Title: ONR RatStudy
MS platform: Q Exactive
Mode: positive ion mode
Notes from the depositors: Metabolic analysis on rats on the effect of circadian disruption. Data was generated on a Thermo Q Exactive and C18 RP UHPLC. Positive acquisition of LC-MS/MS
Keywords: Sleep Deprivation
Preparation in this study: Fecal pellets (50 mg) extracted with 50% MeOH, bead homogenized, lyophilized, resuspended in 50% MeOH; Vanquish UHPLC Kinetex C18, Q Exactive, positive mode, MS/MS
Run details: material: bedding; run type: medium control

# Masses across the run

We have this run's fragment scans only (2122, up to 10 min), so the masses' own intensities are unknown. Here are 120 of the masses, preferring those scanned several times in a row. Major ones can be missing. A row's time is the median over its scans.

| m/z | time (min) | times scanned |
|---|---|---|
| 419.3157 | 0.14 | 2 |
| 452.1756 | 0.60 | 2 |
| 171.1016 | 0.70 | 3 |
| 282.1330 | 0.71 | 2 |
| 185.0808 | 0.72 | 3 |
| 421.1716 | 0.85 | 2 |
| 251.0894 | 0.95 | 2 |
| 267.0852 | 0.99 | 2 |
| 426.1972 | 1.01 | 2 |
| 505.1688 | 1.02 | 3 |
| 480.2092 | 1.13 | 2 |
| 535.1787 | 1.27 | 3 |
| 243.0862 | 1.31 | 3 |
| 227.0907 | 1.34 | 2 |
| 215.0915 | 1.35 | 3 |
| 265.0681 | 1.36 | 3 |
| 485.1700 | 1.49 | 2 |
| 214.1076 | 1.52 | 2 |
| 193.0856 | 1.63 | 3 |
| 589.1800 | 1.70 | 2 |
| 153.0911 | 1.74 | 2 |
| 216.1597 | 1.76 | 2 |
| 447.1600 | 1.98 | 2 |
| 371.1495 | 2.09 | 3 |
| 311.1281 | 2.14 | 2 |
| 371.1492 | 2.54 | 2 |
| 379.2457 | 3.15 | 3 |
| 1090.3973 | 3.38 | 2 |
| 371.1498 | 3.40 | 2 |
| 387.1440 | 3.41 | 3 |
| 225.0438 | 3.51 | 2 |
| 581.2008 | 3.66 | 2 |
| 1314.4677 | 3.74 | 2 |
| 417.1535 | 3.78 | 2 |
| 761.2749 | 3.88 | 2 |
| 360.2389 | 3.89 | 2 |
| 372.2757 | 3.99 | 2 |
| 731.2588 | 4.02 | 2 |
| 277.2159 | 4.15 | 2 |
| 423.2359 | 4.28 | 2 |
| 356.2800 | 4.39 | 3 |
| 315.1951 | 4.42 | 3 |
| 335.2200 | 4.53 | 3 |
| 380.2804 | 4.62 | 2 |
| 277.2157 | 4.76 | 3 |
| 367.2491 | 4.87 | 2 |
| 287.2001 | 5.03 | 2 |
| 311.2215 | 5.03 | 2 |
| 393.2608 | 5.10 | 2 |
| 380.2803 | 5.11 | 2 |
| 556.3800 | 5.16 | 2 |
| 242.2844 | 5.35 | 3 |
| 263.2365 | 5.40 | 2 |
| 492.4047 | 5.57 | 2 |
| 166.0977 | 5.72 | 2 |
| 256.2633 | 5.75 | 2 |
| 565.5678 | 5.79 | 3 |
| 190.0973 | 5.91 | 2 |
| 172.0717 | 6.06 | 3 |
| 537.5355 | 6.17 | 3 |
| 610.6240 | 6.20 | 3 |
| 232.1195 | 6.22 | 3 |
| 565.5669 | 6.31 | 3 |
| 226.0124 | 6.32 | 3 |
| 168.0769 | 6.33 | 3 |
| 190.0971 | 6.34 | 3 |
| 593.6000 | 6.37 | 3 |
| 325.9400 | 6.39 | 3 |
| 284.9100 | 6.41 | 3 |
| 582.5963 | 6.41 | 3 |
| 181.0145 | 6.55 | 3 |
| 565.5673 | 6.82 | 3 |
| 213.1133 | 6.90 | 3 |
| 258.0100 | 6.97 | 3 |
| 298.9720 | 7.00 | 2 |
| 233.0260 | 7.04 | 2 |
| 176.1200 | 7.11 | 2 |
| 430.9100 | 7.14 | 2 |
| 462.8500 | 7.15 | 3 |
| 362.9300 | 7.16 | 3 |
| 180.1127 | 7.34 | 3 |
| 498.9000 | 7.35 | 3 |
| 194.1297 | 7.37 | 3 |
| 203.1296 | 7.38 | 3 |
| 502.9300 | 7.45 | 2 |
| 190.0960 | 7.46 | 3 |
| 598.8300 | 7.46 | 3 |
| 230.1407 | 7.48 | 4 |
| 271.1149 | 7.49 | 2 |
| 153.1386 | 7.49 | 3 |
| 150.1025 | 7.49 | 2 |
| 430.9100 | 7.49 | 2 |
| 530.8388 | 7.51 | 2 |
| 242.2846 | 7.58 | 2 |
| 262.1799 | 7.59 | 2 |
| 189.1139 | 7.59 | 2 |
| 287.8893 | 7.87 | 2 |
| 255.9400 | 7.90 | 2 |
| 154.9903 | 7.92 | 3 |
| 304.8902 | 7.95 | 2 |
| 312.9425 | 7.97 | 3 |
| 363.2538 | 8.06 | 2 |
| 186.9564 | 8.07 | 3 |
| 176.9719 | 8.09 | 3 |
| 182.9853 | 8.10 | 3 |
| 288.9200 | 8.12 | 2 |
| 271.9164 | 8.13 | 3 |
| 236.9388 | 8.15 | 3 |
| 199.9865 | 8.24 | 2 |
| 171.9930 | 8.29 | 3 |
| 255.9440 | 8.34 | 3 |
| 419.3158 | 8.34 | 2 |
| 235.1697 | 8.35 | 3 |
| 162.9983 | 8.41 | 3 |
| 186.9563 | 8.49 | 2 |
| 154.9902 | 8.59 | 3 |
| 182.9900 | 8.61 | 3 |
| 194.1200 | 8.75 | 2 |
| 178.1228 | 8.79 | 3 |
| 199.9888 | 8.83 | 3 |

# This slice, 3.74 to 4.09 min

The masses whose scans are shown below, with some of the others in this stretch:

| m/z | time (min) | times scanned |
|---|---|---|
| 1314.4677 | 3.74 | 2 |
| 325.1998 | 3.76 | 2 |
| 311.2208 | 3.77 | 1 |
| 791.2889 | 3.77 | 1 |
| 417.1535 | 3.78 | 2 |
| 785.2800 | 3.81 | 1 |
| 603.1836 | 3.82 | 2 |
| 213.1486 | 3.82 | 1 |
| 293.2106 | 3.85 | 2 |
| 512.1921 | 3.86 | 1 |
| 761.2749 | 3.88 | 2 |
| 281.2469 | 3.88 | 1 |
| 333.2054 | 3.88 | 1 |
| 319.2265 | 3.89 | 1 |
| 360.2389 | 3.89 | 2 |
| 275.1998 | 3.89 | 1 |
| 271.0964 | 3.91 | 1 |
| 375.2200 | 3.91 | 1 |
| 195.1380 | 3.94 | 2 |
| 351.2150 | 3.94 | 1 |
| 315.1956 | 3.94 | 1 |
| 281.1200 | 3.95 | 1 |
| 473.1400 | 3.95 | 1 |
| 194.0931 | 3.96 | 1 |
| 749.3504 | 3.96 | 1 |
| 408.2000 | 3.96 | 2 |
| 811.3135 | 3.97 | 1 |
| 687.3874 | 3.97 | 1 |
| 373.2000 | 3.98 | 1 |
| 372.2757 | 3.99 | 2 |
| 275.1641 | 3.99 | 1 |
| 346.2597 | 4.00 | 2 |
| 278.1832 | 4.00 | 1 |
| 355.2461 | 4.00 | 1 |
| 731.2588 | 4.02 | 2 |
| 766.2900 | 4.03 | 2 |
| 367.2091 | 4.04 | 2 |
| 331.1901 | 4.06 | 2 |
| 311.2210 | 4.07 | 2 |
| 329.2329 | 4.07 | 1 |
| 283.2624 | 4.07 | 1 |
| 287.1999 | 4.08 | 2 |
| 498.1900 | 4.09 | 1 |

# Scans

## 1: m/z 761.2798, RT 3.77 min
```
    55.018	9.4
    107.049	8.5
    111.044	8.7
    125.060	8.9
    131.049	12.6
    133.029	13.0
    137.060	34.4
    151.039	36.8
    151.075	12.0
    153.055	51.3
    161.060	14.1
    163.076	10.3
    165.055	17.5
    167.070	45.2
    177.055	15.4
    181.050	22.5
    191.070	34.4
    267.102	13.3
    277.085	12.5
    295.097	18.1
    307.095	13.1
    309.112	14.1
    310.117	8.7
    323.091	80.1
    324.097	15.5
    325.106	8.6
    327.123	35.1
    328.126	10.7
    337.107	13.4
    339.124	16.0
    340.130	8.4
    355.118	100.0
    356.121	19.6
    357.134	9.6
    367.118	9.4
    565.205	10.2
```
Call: Assigned product ions: 355.118 C20H19O6+, 323.091 C19H15O5+, 153.055 C8H9O3+. Ion C41H45O14+, likely [M+H]+ of C41H44O14; structure open. Confidence 0.77.

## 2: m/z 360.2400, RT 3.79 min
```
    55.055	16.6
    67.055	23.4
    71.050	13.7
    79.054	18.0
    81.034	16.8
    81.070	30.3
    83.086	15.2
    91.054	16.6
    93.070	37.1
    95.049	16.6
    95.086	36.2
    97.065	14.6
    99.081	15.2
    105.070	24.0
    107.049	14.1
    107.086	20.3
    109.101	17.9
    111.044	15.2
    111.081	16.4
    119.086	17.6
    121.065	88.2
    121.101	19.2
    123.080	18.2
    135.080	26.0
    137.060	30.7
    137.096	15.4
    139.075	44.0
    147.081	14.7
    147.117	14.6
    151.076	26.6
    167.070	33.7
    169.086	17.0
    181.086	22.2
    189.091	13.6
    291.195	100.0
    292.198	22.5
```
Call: Fragments: 139.075 C8H11O2+, 121.065 C8H9O+. Ion C18H34NO6+, likely [M+NH4]+ of C18H30O6; structure open. Confidence 0.75.

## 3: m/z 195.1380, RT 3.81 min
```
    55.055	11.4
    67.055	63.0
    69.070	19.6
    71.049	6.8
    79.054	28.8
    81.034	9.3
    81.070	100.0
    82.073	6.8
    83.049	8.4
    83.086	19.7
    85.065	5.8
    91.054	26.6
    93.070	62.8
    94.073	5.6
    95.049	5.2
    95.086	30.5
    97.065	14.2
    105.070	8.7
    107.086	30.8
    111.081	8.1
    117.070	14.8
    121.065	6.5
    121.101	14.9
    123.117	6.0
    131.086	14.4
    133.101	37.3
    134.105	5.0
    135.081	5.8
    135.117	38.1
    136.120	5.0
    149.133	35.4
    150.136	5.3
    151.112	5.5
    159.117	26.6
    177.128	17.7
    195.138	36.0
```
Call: Fragment formulas: 81.070 C6H9+, 67.055 C5H7+. Ion formula C12H19O2+; adduct and structure open. Confidence 1.00.

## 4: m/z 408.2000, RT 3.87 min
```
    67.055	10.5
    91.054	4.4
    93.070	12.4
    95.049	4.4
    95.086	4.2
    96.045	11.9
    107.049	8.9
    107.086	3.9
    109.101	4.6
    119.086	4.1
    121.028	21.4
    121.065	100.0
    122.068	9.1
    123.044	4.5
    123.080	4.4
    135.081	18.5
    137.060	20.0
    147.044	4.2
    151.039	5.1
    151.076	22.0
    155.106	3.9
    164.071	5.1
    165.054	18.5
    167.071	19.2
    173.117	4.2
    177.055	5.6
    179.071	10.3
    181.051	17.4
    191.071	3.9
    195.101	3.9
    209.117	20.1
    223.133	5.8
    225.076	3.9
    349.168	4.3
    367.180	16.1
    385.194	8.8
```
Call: Tentative formulas, best first: C19H31NNaO7+ 0.09. By mass alone: 93.070 C7H9+, 67.055 C5H7+.

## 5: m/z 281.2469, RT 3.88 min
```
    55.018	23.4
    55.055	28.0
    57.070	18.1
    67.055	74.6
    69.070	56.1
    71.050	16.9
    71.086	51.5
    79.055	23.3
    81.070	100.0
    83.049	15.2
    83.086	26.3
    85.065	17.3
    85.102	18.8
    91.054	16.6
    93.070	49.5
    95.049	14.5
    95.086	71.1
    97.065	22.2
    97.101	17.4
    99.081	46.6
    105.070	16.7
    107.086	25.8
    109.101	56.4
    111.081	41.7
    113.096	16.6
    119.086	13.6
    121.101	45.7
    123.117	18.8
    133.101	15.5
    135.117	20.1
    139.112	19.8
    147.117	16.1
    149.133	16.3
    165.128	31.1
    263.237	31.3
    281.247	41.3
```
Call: Ion formula C18H33O2+; adduct and structure open. Confidence 1.00. Class: Fatty Acyls.

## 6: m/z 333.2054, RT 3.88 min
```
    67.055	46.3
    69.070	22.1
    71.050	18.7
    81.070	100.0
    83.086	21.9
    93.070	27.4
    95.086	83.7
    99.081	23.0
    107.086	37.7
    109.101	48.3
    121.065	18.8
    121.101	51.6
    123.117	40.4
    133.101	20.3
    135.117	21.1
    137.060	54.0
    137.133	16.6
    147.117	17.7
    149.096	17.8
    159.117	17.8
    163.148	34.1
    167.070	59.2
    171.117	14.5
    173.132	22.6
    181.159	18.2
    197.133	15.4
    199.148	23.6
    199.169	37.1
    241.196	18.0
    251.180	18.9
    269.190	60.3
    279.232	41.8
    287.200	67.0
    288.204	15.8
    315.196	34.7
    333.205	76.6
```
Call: Ion formula C20H29O4+; adduct and structure open. Confidence 1.00.

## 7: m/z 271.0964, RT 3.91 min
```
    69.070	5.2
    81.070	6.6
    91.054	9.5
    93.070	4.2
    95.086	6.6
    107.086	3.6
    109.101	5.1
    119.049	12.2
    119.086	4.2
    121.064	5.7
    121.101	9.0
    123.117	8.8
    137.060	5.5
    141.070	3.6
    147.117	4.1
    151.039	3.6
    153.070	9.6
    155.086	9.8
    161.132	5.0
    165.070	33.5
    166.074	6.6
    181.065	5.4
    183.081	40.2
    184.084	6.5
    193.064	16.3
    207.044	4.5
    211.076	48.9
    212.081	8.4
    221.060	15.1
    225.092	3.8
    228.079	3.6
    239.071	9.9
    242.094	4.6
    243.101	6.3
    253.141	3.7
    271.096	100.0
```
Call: Fragments: 211.076 C14H11O2+, 193.064 C14H9O+, 183.081 C13H11O+, 165.070 C13H9+. Tentatively COc1cc(C=Cc2ccc(O)c(C=O)c2)ccc1O or a related isomer (C16H14O4, [M+H]+). Confidence 0.50. Class: Stilbenes.
Ranked candidates for C16H14O4 [M+H]+:
  COc1cc(C=Cc2ccc(O)c(C=O)c2)ccc1O: 0.12
  COc1cc(C=Cc2ccc(O)cc2)cc(C=O)c1O (in silico): 0.05
  something else: 0.83

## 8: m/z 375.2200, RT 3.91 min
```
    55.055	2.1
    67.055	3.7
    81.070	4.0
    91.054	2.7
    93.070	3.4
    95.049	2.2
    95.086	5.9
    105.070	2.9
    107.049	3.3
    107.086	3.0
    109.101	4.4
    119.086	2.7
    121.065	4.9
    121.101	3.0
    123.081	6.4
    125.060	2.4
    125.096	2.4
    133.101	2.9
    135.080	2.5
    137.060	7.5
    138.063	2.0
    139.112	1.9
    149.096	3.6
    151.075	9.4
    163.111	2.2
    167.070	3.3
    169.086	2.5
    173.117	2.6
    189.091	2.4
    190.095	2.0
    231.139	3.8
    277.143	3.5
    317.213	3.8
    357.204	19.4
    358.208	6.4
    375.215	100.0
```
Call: By mass alone: 149.096 C10H13O+, 109.101 C8H13+, 95.086 C7H11+, 81.070 C6H9+, 67.055 C5H7+.

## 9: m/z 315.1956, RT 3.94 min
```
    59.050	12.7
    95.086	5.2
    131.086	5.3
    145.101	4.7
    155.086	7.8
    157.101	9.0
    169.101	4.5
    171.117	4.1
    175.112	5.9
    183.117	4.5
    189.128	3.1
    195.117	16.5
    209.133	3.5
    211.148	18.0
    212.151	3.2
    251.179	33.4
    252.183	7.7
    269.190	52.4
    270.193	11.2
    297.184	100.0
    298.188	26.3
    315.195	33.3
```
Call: Fragments: 297.184 C20H25O2+, 269.190 C19H25O+, 251.179 C19H23+. Ion formula C20H27O3+; adduct and structure open. Confidence 1.00. Class: Prenol lipids.

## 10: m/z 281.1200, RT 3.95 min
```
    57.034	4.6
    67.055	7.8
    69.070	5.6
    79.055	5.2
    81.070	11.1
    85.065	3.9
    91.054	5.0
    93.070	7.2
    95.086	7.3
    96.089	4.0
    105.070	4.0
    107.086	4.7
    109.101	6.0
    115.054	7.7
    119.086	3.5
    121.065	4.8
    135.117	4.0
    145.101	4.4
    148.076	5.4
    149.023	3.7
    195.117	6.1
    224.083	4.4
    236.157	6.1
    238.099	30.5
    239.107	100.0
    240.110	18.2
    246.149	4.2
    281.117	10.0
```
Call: By mass alone: 115.054 C9H7+, 95.086 C7H11+, 93.070 C7H9+, 81.070 C6H9+, 67.055 C5H7+.

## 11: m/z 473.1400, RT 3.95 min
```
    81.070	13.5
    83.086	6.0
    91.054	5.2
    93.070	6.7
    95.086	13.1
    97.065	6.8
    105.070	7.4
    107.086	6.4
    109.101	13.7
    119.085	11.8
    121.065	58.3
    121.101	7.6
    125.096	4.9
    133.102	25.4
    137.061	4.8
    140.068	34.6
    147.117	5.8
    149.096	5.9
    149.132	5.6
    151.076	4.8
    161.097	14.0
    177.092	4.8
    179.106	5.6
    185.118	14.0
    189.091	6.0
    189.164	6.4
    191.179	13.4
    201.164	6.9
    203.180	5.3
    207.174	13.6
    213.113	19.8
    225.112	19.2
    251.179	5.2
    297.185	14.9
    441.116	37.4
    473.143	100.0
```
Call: Precursor loses CH4O to 441.116. By mass alone: 133.102 C10H13+, 119.085 C9H11+, 109.101 C8H13+, 95.086 C7H11+, 81.070 C6H9+.

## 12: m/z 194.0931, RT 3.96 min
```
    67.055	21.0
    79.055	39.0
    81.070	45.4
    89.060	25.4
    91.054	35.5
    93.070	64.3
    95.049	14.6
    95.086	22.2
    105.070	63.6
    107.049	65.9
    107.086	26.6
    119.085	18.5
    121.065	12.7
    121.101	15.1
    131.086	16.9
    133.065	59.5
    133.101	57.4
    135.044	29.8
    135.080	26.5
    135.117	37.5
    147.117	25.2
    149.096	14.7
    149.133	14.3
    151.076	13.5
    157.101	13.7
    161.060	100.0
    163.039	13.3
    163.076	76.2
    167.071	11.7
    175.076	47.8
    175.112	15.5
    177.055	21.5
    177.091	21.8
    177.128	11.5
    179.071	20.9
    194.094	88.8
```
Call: By mass alone: 133.101 C10H13+, 105.070 C8H9+, 93.070 C7H9+, 81.070 C6H9+, 79.055 C6H7+.

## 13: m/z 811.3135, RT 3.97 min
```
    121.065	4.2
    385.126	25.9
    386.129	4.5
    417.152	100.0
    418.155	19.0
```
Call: Best ion formula, uncertain: C40H52NaO16+. Confidence 0.53.

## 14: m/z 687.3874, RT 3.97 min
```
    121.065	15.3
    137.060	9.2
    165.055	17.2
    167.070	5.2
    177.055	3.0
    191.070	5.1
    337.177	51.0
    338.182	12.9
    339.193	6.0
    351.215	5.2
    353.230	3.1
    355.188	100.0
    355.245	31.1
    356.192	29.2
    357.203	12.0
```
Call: Ion formula C40H56NaO8+; adduct and structure open. Confidence 0.96.

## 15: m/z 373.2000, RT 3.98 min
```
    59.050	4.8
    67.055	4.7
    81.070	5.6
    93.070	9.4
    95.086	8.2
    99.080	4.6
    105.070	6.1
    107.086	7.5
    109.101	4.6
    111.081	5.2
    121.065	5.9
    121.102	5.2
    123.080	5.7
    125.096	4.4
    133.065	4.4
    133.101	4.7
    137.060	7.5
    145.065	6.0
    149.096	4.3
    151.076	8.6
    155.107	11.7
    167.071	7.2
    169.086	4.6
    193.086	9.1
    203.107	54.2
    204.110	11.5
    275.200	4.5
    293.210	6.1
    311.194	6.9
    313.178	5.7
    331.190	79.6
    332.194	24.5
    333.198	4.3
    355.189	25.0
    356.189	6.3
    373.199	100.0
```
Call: Fragment formulas: 355.189 C20H28NaO4+, 203.107 C13H15O2+, 155.107 C9H15O2+. Ion formula C20H30NaO5+; adduct and structure open. Confidence 0.99.

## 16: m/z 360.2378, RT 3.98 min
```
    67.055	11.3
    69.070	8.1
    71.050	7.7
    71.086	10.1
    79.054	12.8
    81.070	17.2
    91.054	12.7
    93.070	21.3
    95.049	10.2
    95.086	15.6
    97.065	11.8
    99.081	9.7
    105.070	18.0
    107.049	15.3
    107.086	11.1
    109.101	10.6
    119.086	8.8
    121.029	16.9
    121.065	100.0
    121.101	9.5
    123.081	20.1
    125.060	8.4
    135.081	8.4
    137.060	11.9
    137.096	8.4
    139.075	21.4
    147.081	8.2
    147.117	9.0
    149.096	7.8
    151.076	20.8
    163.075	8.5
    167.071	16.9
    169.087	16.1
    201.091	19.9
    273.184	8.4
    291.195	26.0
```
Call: Fragment formulas: 139.075 C8H11O2+, 121.065 C8H9O+, 93.070 C7H9+. Ion C18H34NO6+, likely [M+NH4]+ of C18H30O6; structure open. Confidence 0.75.

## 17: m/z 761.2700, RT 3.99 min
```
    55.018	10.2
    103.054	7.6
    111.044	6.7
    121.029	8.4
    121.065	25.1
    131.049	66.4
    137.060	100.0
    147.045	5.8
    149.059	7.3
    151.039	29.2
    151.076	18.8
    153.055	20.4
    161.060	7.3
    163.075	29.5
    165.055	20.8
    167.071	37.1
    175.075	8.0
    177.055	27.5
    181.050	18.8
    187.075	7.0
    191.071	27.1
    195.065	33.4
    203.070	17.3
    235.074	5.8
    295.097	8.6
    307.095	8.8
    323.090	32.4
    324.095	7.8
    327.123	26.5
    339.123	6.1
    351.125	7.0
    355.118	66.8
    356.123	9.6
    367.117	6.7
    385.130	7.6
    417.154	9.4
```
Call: By mass alone: 153.055 C8H9O3+, 103.054 C8H7+, 55.018 C3H3O+.

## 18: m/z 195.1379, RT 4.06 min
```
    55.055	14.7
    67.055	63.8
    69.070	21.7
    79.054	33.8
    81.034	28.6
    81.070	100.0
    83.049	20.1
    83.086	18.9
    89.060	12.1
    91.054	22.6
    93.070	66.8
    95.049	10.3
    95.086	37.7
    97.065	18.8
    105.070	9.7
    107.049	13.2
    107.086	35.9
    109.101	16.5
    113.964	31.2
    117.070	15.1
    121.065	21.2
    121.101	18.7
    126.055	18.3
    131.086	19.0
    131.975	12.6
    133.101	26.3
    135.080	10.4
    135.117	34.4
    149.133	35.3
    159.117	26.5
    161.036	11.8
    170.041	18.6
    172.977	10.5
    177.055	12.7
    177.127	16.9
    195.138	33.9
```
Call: Peaks explained: 93.070 C7H9+, 81.070 C6H9+. Ion formula C12H19O2+; adduct and structure open. Confidence 1.00.

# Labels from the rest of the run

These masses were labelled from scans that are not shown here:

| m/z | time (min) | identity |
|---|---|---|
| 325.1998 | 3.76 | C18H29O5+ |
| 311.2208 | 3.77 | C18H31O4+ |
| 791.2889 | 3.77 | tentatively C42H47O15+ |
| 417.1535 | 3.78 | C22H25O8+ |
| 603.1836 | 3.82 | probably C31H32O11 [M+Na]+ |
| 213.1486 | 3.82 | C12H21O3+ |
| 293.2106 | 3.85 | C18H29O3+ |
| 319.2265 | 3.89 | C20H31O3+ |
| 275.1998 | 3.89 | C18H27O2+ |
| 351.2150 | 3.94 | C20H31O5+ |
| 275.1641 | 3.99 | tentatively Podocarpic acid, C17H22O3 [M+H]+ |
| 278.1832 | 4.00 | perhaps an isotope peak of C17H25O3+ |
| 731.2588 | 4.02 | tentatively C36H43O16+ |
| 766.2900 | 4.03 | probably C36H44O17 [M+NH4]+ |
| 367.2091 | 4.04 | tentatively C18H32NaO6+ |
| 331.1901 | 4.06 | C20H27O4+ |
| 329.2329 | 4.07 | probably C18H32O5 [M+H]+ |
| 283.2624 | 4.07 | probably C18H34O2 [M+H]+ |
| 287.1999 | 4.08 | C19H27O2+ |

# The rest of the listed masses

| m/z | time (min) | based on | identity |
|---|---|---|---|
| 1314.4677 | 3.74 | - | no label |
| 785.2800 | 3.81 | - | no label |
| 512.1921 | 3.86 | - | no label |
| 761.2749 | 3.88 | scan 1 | probably C41H44O14 [M+H]+ |
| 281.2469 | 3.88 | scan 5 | C18H33O2+ |
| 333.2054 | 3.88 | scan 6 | C20H29O4+ |
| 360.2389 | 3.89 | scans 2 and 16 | probably C18H30O6 [M+NH4]+ |
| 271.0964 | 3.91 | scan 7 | tentatively COc1cc(C=Cc2ccc(O)c(C=O)c2)ccc1O or an isomer, C16H14O4 [M+H]+ |
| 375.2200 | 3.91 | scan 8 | no label |
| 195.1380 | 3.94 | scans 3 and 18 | C12H19O2+ |
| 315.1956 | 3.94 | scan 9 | C20H27O3+ |
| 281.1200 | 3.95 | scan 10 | no label |
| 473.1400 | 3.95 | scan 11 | no label |
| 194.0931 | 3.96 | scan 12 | no label |
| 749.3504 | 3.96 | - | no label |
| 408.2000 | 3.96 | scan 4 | no label |
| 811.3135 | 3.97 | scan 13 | tentatively C40H52NaO16+ |
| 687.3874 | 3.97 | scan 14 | C40H56NaO8+ |
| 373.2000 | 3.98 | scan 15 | C20H30NaO5+ |
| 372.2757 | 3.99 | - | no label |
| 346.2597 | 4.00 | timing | probably [M+NH4]+ of the molecule that gives 329.2329 (C18H32O5) |
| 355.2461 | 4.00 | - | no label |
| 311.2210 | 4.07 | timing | probably [M+H-H2O]+ of the molecule that gives 329.2329 (C18H32O5) |
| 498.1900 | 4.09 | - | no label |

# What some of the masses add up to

- At 4.07 min, 3 masses probably come from one molecule, C18H32O5: 329.2329 [M+H]+, 346.2597 [M+NH4]+ and 311.2210 [M+H-H2O]+.